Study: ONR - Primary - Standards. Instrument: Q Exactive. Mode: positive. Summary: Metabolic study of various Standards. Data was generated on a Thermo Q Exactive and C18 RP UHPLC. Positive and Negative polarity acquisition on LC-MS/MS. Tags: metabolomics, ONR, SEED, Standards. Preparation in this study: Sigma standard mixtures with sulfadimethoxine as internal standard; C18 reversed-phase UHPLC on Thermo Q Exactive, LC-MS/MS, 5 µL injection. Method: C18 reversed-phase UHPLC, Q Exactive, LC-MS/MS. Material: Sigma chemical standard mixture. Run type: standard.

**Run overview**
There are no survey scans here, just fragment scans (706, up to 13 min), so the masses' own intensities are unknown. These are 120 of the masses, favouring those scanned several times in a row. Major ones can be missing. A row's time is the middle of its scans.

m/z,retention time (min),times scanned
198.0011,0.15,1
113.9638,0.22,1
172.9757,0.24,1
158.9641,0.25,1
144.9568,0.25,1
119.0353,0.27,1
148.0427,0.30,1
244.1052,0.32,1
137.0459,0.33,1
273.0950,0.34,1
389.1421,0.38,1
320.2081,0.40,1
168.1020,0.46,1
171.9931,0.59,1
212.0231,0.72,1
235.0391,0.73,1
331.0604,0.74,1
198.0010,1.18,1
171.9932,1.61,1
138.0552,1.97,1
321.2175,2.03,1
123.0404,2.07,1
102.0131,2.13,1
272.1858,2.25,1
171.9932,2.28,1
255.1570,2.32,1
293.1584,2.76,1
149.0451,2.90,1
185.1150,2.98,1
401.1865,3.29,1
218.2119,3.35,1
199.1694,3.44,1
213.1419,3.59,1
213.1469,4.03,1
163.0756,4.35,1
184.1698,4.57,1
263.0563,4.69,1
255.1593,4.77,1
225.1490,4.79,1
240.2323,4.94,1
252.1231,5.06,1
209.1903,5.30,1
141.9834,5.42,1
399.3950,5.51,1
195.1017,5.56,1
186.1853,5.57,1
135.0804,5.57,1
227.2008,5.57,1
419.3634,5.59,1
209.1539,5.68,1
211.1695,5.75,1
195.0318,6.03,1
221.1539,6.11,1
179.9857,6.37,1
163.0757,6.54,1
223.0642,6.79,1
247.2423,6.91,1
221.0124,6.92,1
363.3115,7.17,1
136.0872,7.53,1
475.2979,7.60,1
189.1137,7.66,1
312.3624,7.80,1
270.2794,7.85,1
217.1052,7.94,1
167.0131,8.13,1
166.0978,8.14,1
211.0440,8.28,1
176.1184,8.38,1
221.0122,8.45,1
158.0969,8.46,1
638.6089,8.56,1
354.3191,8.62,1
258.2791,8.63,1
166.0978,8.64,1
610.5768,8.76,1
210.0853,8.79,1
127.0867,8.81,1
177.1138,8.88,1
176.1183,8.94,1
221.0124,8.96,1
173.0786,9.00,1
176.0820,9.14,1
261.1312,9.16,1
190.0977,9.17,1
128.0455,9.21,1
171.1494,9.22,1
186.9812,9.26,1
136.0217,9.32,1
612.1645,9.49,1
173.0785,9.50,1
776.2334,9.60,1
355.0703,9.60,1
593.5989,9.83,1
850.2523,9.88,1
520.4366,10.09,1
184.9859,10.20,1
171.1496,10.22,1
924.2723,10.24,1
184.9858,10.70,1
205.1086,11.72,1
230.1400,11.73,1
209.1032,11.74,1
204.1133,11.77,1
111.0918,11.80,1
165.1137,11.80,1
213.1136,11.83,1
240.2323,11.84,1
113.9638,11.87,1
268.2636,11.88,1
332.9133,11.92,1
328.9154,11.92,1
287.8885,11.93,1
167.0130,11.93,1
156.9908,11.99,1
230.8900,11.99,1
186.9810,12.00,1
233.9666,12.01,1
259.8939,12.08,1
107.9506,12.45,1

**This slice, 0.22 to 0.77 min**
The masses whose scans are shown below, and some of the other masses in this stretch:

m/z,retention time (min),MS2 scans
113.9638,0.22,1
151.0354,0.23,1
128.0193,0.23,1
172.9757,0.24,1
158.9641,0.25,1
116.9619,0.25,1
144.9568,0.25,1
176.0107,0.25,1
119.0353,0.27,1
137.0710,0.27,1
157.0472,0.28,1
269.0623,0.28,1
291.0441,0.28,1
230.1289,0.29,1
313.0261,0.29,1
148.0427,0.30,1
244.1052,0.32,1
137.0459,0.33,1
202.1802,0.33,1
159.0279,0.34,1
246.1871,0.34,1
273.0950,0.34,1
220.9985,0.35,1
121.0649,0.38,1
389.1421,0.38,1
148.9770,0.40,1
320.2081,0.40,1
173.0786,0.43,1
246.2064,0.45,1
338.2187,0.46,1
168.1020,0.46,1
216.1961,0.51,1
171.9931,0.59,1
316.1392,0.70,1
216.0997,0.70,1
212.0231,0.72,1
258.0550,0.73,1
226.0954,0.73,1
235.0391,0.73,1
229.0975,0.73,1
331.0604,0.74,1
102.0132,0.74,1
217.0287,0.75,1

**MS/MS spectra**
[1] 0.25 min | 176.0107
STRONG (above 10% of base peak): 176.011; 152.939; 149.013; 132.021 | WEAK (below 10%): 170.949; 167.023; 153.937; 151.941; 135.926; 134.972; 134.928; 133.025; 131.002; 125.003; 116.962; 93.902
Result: Ion formula probably C7H7KNO2+. Another ion of the same compound would help confirm this. (p = 0.59).
Annotated peaks:
- m/z 176.011 C7H7KNO2+ precursor
- m/z 132.021 C6H7KN+ loss of CO2

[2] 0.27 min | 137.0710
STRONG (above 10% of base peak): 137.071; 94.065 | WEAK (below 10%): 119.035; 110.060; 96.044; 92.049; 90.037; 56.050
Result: [M]+ of C7H9N2O; probably 1-Methylnicotinamide, C[n+]1cccc(C(N)=O)c1 or a near isomer. (p = 0.71). Class: Pyridines and derivatives.
Annotated peaks:
- m/z 137.071 C7H9N2O+ precursor
- m/z 110.060 C6H8NO+ loss of HCN
- m/z 96.044 C5H6NO+ loss of C2H3N
- m/z 94.065 C6H8N+ loss of HNCO
- m/z 92.049 C6H6N+ loss of CH3NO
- m/z 56.050 C3H6N+ loss of C4H3NO
Chance of each structure for C7H9N2O [M]+:
- 1-Methylnicotinamide, C[n+]1cccc(C(N)=O)c1 (0.43)
- other (0.57)

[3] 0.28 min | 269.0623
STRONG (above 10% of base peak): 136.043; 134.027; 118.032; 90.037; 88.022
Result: Neutral formula C8H16N2O4S2 ([M+H]+); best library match Homocystine, SMILES NC(CCSSCCC(N)C(=O)O)C(=O)O.
Annotated peaks:
- m/z 136.043 C4H10NO2S+ (piece *SCCC(N)C(=O)O)
- m/z 134.027 C4H8NO2S+ (piece *SCCC(N)C(=O)O)
- m/z 118.032 C4H8NOS+ loss of C4H9NO3S
- m/z 90.037 C3H8NS+ loss of C5H9NO4S
- m/z 88.022 C3H6NS+ loss of C5H11NO4S

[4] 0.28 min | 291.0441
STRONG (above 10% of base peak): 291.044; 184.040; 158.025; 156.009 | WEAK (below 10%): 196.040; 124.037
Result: Elutes with scan 3, and together they fit one molecule, C8H16N2O4S2, as [M+H]+ there and [M+Na]+ here. [M+Na]+ of C8H16N2O4S2; a weak lead is Homocystine, NC(CCSSCCC(N)C(=O)O)C(=O)O or something close to it. (p = 0.69). Class: Carboxylic acids and derivatives.
Annotated peaks:
- m/z 291.044 C8H16N2NaO4S2+ precursor
- m/z 184.040 C6H11NNaO2S+ loss of C2H5NO2S
- m/z 158.025 C4H9NNaO2S+ loss of C4H7NO2S
- m/z 156.009 C4H7NNaO2S+ loss of C4H9NO2S
- m/z 124.037 C4H7NNaO2+ loss of C4H9NO2S2
Chance of each structure for C8H16N2O4S2 [M+Na]+:
- Homocystine, NC(CCSSCCC(N)C(=O)O)C(=O)O (0.47)
- CC(SSC(C)C(N)C(=O)O)C(N)C(=O)O (0.10)
- other (0.43)

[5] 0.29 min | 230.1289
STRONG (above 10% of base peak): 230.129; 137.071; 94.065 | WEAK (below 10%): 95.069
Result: C13H16N3O+; most likely C13H15N3O as [M+H]+. No structure assigned. (p = 0.90).
Annotated peaks:
- m/z 230.129 C13H16N3O+ precursor
- m/z 137.071 C7H9N2O+ loss of C6H7N
- m/z 94.065 C6H8N+ loss of C7H8N2O

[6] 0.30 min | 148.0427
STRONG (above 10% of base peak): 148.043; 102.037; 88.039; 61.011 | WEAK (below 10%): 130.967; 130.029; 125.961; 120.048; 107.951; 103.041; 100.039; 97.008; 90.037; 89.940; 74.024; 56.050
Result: Composition C5H10NO2S+; not identified further. (p = 0.98). Class: Carboxylic acids and derivatives.
Annotated peaks:
- m/z 148.043 C5H10NO2S+ precursor
- m/z 120.048 C4H10NOS+ loss of CO
- m/z 102.037 C4H8NS+ loss of CH2O2
- m/z 100.039 C4H6NO2+ loss of CH4S
- m/z 90.037 C3H8NS+ loss of C2H2O2
- m/z 88.039 C3H6NO2+ loss of C2H4S
- m/z 61.011 C2H5S+ loss of C3H5NO2
- m/z 56.050 C3H6N+ loss of C2H4O2S

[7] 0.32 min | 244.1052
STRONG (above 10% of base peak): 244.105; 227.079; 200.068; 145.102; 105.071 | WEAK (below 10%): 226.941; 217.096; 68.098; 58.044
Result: Mass differences fit NH3 to 227.079. No formula scored well. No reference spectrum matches.

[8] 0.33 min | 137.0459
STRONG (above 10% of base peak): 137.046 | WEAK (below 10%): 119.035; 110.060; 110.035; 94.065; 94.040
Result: Composition C5H5N4O+; not identified further. Possibly formed in the source. (p = 1.00).
Annotated peaks:
- m/z 137.046 C5H5N4O+ precursor
- m/z 119.035 C5H3N4+ loss of H2O
- m/z 110.035 C4H4N3O+ loss of HCN
- m/z 94.040 C4H4N3+ loss of HNCO

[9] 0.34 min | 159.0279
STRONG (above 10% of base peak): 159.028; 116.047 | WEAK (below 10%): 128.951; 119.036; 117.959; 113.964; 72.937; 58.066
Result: Composition C5H4N4NaO+; not identified further. Another ion of the same compound would help confirm this.

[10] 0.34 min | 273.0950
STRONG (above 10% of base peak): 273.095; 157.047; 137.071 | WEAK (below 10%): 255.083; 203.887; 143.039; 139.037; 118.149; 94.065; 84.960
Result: No formula scored well. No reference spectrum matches.

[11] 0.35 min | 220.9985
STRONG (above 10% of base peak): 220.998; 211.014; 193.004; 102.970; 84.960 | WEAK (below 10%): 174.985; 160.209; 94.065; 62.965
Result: Likely calcium adduct ion: CaC6H5N4O3+. (p = 0.60)

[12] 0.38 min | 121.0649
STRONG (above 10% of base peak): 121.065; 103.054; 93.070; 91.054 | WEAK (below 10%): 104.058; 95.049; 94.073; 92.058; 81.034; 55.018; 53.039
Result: Composition C8H9O+; not identified further. (p = 1.00).
Annotated peaks:
- m/z 121.065 C8H9O+ precursor
- m/z 103.054 C8H7+ loss of H2O
- m/z 95.049 C6H7O+ loss of C2H2
- m/z 93.070 C7H9+ loss of CO
- m/z 91.054 C7H7+ loss of CH2O
- m/z 53.039 C4H5+ loss of C4H4O

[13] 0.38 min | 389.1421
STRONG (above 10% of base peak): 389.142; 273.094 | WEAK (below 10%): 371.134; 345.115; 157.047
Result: Ion formula probably C15H26NaO10+. (p = 0.89).
Annotated peaks:
- m/z 389.142 C15H26NaO10+ precursor
- m/z 345.115 C13H22NaO9+ loss of C2H4O
- m/z 273.094 C10H18NaO7+ loss of C5H8O3
- m/z 157.047 C5H10NaO4+

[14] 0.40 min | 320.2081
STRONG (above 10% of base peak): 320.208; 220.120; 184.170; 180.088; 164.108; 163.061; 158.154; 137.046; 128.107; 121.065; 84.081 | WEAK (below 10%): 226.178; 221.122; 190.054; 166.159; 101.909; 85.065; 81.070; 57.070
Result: Mass differences fit C6H10O5 to 158.154. No formula scored well. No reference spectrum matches.

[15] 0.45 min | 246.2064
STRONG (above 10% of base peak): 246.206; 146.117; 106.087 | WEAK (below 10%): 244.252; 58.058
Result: C13H28NO3+; most likely C13H27NO3 as [M+H]+. No structure assigned. (p = 0.78).
Annotated peaks:
- m/z 246.206 C13H28NO3+ precursor
- m/z 146.117 C7H16NO2+ loss of C6H12O
- m/z 106.087 C4H12NO2+ loss of C9H16O

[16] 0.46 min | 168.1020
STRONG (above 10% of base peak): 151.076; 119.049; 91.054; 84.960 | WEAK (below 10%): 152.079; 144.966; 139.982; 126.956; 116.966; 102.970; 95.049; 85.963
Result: Composition C9H14NO2+; not identified further. (p = 0.98). Class: Phenols. A better scan would help confirm this.
Annotated peaks:
- m/z 151.076 C9H11O2+ loss of NH3
- m/z 119.049 C8H7O+
- m/z 91.054 C7H7+ loss of C2H7NO2

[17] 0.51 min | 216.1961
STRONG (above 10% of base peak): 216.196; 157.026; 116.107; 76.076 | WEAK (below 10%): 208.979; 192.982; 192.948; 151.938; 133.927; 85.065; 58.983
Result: C12H26NO2+; most likely C12H25NO2 as [M+H]+. No structure assigned. (p = 0.96).
Annotated peaks:
- m/z 216.196 C12H26NO2+ precursor
- m/z 116.107 C6H14NO+ loss of C6H12O
- m/z 85.065 C5H9O+ loss of C7H17NO
- m/z 76.076 C3H10NO+ loss of C9H16O
Chance of each structure for C12H25NO2 [M+H]+:
- 1-(2-hydroxypropyl)-2,2,6,6-tetramethylpiperidin-4-ol, CC(O)CN1C(C)(C)CC(O)CC1(C)C (0.46)
- 1-(2-methoxyethyl)-2,2,6,6-tetramethylpiperidin-4-ol, COCCN1C(C)(C)CC(O)CC1(C)C (0.04)
- 1-(3-hydroxypropyl)-2,2,6,6-tetramethylpiperidin-4-ol, CC1(C)CC(O)CC(C)(C)N1CCCO (in silico) (0.04)
- 2,2,6,6-tetramethyl-1-propan-2-yloxypiperidin-4-ol, CC(C)ON1C(C)(C)CC(O)CC1(C)C (0.03)
- other (0.43)

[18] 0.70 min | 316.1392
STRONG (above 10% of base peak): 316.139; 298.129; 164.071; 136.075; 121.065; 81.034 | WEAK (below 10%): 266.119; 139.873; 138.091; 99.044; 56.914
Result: Ion formula probably C14H22NO7+. (p = 0.85).
Annotated peaks:
- m/z 316.139 C14H22NO7+ precursor
- m/z 298.129 C14H20NO6+ loss of H2O
- m/z 164.071 C9H10NO2+ loss of C5H12O5
- m/z 138.091 C8H12NO+ loss of C6H10O6
- m/z 136.075 C8H10NO+ loss of C6H12O6
- m/z 121.065 C8H9O+ loss of C6H13NO6
- m/z 99.044 C5H7O2+
- m/z 81.034 C5H5O+
Chance of each structure for C14H21NO7 [M+H]+:
- O=C(NCCc1ccc(O)cc1)C(O)C(O)C(O)C(O)CO (0.20)
- other (0.80)

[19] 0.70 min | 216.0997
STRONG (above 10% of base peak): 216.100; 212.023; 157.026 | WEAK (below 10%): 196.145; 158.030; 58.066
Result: Composition C11H15NNaO2+; not identified further. Another ion of the same compound would help confirm this. (p = 0.98).
Annotated peaks:
- m/z 216.100 C11H15NNaO2+ precursor
- m/z 157.026 C8H6NaO2+ loss of C3H9N

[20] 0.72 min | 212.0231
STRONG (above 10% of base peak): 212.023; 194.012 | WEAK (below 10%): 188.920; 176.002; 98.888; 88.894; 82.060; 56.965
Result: Mass differences fit H2O to 194.012, 2 H2O to 176.002. No formula scored well. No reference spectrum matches.

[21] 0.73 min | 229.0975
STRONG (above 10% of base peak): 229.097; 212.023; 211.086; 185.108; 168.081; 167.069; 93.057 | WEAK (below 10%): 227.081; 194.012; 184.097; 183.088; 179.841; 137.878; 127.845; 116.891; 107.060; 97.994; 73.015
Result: C13H13N2O2+; most likely C13H12N2O2 as [M+H]+. No structure assigned.

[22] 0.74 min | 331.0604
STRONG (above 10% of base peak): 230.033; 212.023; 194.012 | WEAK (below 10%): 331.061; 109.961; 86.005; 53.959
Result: Formula candidates: C12H15N2O7S+, score 0.27. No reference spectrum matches.

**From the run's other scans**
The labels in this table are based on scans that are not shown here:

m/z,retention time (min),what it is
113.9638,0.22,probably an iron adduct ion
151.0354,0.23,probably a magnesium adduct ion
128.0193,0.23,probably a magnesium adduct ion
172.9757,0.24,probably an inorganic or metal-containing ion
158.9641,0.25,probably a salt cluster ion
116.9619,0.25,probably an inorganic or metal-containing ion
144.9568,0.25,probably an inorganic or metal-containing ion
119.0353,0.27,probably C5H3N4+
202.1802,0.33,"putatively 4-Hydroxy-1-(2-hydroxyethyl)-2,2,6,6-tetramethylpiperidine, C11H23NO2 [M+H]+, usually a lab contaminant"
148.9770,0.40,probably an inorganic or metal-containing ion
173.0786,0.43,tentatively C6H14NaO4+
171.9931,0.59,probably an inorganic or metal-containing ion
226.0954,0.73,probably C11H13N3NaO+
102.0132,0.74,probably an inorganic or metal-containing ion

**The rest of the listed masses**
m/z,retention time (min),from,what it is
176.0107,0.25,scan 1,tentatively C7H7KNO2+
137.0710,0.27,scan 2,"likely 1-Methylnicotinamide or an isomer, C7H9N2O [M]+"
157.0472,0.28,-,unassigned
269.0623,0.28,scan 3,"putatively Homocystine, C8H16N2O4S2 [M+H]+"
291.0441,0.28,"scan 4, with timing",probably [M+Na]+ of the molecule that gives 269.0623 (putatively Homocystine)
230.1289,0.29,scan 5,probably C13H15N3O [M+H]+
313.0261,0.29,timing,probably [M+2Na-H]+ of the molecule that gives 269.0623 (putatively Homocystine)
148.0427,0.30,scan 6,C5H10NO2S+
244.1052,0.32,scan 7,unassigned
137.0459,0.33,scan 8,C5H5N4O+
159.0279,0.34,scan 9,probably C5H4N4NaO+
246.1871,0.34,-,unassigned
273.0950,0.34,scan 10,unassigned
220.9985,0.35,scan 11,probably a calcium adduct ion
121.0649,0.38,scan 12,C8H9O+
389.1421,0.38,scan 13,tentatively C15H26NaO10+
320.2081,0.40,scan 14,unassigned
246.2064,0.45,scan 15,probably C13H27NO3 [M+H]+
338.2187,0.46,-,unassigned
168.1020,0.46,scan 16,probably C9H14NO2+
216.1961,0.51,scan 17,probably C12H25NO2 [M+H]+
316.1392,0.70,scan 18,tentatively C14H22NO7+
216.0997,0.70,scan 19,probably C11H15NNaO2+
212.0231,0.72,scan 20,unassigned
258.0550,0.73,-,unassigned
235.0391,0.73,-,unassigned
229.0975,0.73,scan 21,probably C13H12N2O2 [M+H]+
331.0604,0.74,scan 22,unassigned
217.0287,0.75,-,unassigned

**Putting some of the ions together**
- At 0.28 min, 3 masses probably come from one molecule, putatively Homocystine (C8H16N2O4S2): 269.0623 [M+H]+, 291.0441 [M+Na]+ and 313.0261 [M+2Na-H]+.